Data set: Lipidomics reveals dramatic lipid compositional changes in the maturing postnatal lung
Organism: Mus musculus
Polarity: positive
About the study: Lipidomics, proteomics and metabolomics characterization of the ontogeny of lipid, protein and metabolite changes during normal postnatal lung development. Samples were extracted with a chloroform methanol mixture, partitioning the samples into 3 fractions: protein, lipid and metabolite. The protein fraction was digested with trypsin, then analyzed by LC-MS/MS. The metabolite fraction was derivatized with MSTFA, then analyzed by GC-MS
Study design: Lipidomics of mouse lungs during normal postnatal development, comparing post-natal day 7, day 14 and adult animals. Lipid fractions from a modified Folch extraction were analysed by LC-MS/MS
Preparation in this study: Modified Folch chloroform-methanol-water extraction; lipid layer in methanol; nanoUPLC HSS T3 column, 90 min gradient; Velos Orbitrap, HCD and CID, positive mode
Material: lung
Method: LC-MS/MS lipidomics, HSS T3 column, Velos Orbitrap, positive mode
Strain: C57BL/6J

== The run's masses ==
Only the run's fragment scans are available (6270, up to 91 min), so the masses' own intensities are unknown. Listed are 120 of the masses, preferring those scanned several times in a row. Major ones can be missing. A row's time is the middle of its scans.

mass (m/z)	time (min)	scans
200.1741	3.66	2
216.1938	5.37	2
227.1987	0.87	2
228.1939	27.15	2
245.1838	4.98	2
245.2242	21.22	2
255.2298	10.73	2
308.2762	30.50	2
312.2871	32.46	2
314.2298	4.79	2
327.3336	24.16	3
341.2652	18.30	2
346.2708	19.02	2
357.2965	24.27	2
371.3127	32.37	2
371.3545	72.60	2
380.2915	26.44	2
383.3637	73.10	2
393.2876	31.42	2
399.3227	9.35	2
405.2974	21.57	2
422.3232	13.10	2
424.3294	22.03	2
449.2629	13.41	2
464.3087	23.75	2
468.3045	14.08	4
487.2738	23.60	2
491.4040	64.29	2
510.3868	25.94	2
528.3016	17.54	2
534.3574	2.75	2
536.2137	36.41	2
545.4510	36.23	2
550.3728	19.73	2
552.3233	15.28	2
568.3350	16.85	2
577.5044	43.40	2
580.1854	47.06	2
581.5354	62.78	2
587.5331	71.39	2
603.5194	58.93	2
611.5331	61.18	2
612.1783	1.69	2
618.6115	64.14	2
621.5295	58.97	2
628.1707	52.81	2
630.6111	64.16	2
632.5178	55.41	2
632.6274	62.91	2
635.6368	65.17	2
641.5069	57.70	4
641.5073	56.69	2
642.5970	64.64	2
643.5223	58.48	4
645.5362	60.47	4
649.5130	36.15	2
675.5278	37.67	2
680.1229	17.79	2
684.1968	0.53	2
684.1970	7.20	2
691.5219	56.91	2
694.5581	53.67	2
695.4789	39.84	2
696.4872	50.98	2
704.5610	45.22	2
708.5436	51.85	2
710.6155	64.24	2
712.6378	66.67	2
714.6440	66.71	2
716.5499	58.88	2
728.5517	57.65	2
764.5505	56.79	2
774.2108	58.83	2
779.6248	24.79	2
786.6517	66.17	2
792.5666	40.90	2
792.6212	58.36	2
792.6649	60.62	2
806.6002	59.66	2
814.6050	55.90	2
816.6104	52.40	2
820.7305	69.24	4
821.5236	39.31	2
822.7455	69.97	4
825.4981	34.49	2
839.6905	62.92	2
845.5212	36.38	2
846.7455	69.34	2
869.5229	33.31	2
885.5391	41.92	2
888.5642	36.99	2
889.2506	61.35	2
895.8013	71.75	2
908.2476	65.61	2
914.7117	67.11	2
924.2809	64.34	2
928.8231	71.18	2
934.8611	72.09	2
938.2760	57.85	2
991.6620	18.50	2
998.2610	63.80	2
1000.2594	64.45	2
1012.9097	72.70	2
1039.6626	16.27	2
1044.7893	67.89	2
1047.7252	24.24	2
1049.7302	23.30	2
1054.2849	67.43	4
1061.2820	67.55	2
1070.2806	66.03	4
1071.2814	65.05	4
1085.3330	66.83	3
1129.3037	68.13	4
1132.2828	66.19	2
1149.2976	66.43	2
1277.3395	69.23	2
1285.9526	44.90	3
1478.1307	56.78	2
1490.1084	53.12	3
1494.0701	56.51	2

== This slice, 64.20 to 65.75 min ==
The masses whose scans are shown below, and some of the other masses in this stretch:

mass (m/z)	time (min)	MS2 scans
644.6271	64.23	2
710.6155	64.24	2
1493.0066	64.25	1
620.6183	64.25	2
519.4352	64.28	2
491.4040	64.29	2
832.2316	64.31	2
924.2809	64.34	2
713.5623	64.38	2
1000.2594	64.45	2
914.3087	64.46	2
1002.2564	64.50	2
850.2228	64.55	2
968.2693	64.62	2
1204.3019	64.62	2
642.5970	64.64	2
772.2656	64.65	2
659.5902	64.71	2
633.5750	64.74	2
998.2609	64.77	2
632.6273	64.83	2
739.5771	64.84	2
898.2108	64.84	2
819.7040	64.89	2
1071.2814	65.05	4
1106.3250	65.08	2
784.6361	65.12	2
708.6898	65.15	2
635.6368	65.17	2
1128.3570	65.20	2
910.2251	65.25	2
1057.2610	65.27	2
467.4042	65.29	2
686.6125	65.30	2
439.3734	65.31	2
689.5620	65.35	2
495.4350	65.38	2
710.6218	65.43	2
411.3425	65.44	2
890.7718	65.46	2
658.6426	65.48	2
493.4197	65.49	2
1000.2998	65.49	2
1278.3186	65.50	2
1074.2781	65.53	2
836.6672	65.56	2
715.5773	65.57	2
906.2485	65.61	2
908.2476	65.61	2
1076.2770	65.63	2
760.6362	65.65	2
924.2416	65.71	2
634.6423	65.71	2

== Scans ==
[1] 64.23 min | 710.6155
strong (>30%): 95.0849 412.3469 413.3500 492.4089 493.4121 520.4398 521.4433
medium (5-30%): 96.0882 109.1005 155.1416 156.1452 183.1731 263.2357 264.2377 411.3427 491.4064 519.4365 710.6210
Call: Fragments with one fitting formula: 155.1416 C10H19O+, 109.1005 C8H13+, 95.0849 C7H11+. No confident formula. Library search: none.

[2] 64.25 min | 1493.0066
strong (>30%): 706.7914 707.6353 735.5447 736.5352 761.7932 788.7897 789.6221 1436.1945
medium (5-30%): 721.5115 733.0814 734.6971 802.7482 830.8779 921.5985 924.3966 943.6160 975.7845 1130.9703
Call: Ion formula probably C83H148NO17P2+. Much of the strong signal is not assigned to this ion.

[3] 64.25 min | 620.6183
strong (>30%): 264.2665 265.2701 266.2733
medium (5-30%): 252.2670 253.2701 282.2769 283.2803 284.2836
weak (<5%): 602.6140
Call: Composition C41H80NO2+; not identified further. What was isolated is the M+2 isotope of that ion.

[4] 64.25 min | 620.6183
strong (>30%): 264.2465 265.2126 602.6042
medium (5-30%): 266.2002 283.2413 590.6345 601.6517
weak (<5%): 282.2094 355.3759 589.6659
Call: Ion formula probably C41H80NO2+. What was isolated is the M+2 isotope of that ion.

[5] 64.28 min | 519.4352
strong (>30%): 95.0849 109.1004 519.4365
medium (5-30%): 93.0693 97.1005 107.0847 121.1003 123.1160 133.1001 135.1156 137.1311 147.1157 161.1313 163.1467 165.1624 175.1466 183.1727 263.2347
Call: Ion C33H59O4+, likely [M+H-H2O]+ of C33H60O5; structure open. Estimated probability 0.88. Class: Glycerolipids.
Peak assignments:
  m/z 93.0693 C7H9+
  m/z 95.0849 C7H11+
  m/z 97.1005 C7H13+
  m/z 107.0847 C8H11+
  m/z 109.1004 C8H13+
  m/z 121.1003 C9H13+
  m/z 123.1160 C9H15+
  m/z 133.1001 C10H13+
  m/z 135.1156 C10H15+
  m/z 137.1311 C10H17+
  m/z 147.1157 C11H15+
  m/z 161.1313 C12H17+
  m/z 163.1467 C12H19+
  m/z 165.1624 C12H21+
  m/z 175.1466 C13H19+
  m/z 183.1727 C12H23O+
  m/z 263.2347 C18H31O+
  m/z 519.4365 precursor

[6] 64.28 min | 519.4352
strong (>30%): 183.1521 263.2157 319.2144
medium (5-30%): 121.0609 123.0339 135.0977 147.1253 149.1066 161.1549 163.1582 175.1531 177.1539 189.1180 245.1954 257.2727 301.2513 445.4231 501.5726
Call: Composition C33H59O4+; not identified further. A better scan would help confirm this. Much of the strong signal is not assigned to this ion.

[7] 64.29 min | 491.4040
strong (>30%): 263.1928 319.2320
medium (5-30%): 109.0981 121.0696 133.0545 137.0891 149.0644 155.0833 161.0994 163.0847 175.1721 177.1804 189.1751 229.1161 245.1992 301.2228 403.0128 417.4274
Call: Composition C31H55O4+; not identified further. A better scan would help confirm this. Much of the strong signal is not assigned to this ion.

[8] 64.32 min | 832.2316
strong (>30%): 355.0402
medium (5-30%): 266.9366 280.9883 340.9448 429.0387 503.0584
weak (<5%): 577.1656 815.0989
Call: Likely siloxane background ion. A better scan would help confirm this. Estimated probability 0.93.

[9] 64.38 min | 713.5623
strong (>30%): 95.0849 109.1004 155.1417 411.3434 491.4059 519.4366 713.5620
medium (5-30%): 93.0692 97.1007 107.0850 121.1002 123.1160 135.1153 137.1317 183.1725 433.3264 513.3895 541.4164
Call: Ion formula probably C43H78NaO6+.
Peak assignments:
  m/z 93.0692 C7H9+
  m/z 95.0849 C7H11+
  m/z 97.1007 C7H13+
  m/z 107.0850 C8H11+
  m/z 109.1004 C8H13+
  m/z 121.1002 C9H13+
  m/z 123.1160 C9H15+
  m/z 135.1153 C10H15+
  m/z 137.1317 C10H17+
  m/z 155.1417 C10H19O+
  m/z 183.1725 C12H23O+
  m/z 411.3434 C25H47O4+
  m/z 433.3264 C25H46NaO4+
  m/z 491.4059 C31H55O4+
  m/z 519.4366 C33H59O4+ (C10H19NaO2 lost)
  m/z 713.5620 precursor

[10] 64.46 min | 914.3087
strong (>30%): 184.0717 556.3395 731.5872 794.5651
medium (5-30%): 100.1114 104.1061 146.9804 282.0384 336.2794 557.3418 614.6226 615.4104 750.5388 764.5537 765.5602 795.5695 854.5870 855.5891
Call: Fragments with one fitting formula: 104.1061 C5H14NO+, 100.1114 C6H14N+. No confident formula. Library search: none.

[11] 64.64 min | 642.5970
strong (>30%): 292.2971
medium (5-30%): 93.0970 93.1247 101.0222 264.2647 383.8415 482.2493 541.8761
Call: Composition C39H80NO5+; not identified further. Estimated probability 0.98.
Peak assignments:
  m/z 101.0222 C4H5O3+
  m/z 292.2971 C20H38N+

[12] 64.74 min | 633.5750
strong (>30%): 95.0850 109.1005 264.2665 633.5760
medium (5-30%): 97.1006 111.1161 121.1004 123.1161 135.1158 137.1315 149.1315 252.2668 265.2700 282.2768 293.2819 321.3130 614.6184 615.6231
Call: Fragments with one fitting formula: 149.1315 C11H17+, 137.1315 C10H17+, 135.1158 C10H15+, 123.1161 C9H15+, 121.1004 C9H13+, 111.1161 C8H15+, 109.1005 C8H13+, 97.1006 C7H13+, 95.0850 C7H11+. No confident formula. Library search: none.

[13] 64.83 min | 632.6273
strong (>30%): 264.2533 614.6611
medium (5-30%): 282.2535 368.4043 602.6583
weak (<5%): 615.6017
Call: Composition C42H82NO2+; not identified further. A better scan would help confirm this. Much of the strong signal is not assigned to this ion.

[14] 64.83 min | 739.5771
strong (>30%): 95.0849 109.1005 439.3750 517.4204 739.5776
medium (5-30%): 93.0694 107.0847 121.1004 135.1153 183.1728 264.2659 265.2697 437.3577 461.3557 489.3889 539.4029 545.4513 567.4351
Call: Ion formula probably C45H80NaO6+. Estimated probability 0.58.
Peak assignments:
  m/z 93.0694 C7H9+
  m/z 95.0849 C7H11+
  m/z 107.0847 C8H11+
  m/z 109.1005 C8H13+
  m/z 121.1004 C9H13+
  m/z 135.1153 C10H15+
  m/z 183.1728 C12H23O+
  m/z 437.3577 C25H50NaO4+
  m/z 439.3750 C27H51O4+
  m/z 461.3557 C27H50NaO4+
  m/z 539.4029 C33H56NaO4+
  m/z 567.4351 C35H60NaO4+ (C10H20O2 lost)
  m/z 739.5776 precursor

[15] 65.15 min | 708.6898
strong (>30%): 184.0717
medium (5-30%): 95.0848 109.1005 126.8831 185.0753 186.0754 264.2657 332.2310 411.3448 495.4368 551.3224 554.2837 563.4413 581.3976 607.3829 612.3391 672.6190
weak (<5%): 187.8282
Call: Fragments with one fitting formula: 109.1005 C8H13+, 95.0848 C7H11+. No confident formula. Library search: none.

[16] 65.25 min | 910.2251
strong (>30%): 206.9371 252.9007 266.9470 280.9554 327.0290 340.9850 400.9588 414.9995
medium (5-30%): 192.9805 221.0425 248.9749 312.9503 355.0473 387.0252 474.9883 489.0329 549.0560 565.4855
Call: Likely siloxane background ion. A better scan would help confirm this. Estimated probability 0.93.

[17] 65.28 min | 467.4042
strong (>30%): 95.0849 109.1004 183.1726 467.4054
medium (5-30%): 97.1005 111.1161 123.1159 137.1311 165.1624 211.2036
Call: Ion formula probably C29H55O4+.
Peak assignments:
  m/z 95.0849 C7H11+
  m/z 97.1005 C7H13+
  m/z 109.1004 C8H13+
  m/z 111.1161 C8H15+
  m/z 123.1159 C9H15+
  m/z 137.1311 C10H17+
  m/z 165.1624 C12H21+
  m/z 183.1726 C12H23O+
  m/z 211.2036 C14H27O+
  m/z 467.4054 precursor

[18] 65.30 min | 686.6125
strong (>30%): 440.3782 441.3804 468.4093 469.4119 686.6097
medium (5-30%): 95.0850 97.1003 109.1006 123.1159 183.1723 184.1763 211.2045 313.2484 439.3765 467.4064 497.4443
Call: Fragments with one fitting formula: 123.1159 C9H15+, 109.1006 C8H13+, 97.1003 C7H13+, 95.0850 C7H11+. No confident formula. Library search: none.

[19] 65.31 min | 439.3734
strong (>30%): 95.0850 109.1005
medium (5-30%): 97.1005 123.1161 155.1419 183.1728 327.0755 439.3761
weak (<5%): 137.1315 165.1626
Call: Ion formula probably C27H51O4+. Estimated probability 0.80. Class: Glycerolipids.
Peak assignments:
  m/z 95.0850 C7H11+
  m/z 97.1005 C7H13+
  m/z 109.1005 C8H13+
  m/z 123.1161 C9H15+
  m/z 137.1315 C10H17+
  m/z 155.1419 C10H19O+
  m/z 165.1626 C12H21+
  m/z 183.1728 C12H23O+
  m/z 439.3761 precursor

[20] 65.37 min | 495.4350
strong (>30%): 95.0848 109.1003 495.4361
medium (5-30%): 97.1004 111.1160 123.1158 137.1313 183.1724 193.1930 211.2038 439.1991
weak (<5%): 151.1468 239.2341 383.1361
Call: Ion formula probably C31H59O4+.
Peak assignments:
  m/z 95.0848 C7H11+
  m/z 97.1004 C7H13+
  m/z 109.1003 C8H13+
  m/z 111.1160 C8H15+
  m/z 123.1158 C9H15+
  m/z 137.1313 C10H17+
  m/z 151.1468 C11H19+
  m/z 183.1724 C12H23O+
  m/z 193.1930 C14H25+
  m/z 211.2038 C14H27O+
  m/z 495.4361 precursor

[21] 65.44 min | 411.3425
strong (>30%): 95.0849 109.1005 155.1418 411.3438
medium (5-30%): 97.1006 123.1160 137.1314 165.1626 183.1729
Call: Ion formula probably C25H47O4+.
Peak assignments:
  m/z 95.0849 C7H11+
  m/z 97.1006 C7H13+
  m/z 109.1005 C8H13+
  m/z 123.1160 C9H15+
  m/z 137.1314 C10H17+
  m/z 155.1418 C10H19O+
  m/z 165.1626 C12H21+
  m/z 183.1729 C12H23O+
  m/z 411.3438 precursor

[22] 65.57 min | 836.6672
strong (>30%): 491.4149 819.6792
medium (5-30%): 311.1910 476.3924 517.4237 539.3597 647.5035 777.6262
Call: Composition C53H90NO6+; not identified further. Estimated probability 0.97. Class: Glycerolipids. A better scan would help confirm this.
Peak assignments:
  m/z 476.3924 C26H54NO6+
  m/z 517.4237 C36H55NO+•

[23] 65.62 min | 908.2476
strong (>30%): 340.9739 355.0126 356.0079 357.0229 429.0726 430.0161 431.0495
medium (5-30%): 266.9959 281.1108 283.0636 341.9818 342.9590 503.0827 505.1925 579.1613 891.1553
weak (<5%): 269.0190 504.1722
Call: Likely siloxane background ion. A better scan would help confirm this. Estimated probability 0.93.

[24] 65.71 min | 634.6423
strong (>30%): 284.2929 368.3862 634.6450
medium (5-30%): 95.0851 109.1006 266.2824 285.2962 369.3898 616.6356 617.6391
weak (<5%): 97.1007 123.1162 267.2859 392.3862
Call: Tentatively the lipid Cer 42:0;O2 (C42H85NO3, [M+H-H2O]+). Estimated probability 0.69.
Peak assignments:
  m/z 95.0851 C7H11+
  m/z 97.1007 C7H13+
  m/z 109.1006 C8H13+
  m/z 123.1162 C9H15+
  m/z 266.2824 C18H36N+
  m/z 284.2929 C18H38NO+
  m/z 368.3862 C24H50NO+
  m/z 392.3862 C26H50NO+
  m/z 616.6356 C42H82NO+ (H2O lost)
  m/z 634.6450 precursor

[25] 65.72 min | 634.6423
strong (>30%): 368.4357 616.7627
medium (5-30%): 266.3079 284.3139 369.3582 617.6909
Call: Composition C42H84NO2+; not identified further. A better scan would help confirm this.

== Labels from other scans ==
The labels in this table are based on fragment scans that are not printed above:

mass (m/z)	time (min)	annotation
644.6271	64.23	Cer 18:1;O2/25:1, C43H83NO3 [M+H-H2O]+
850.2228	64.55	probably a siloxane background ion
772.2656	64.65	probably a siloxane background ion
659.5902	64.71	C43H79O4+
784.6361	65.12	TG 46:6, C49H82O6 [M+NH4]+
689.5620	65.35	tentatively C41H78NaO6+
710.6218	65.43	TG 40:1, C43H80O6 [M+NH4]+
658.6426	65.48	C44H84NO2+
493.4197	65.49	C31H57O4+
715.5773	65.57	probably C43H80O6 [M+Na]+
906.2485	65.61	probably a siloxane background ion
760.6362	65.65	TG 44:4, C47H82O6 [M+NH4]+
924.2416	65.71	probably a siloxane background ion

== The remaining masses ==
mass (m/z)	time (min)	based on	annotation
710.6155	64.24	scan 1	unassigned
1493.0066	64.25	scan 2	tentatively C83H148NO17P2+ (the spectrum may be mixed)
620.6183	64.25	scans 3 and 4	perhaps an isotope peak of C41H80NO2+
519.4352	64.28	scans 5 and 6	probably C33H60O5 [M+H-H2O]+
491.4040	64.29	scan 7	probably C31H55O4+ (the spectrum may be mixed)
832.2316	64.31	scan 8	probably a siloxane background ion
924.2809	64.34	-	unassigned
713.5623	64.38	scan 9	tentatively C43H78NaO6+
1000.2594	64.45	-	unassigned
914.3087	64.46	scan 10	unassigned
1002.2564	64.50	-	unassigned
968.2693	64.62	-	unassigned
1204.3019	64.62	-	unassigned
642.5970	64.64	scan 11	C39H80NO5+
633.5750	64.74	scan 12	unassigned
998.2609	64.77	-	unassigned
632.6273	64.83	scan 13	probably C42H82NO2+ (the spectrum may be mixed)
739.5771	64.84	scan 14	tentatively C45H80NaO6+
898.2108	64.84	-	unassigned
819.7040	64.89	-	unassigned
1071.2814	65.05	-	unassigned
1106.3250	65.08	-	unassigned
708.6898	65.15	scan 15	unassigned
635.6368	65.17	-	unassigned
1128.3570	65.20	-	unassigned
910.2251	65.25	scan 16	probably a siloxane background ion
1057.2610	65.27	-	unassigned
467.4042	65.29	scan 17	tentatively C29H55O4+
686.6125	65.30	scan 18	unassigned
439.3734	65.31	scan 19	tentatively C27H51O4+
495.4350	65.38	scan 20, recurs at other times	tentatively C31H59O4+ (perhaps background, or a peak's tail)
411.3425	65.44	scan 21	tentatively C25H47O4+
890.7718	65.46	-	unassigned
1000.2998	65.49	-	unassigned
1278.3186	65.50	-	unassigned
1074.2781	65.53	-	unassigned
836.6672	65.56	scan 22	probably C53H90NO6+
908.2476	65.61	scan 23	probably a siloxane background ion
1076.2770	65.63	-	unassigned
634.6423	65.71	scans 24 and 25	tentatively Cer 42:0;O2, C42H85NO3 [M+H-H2O]+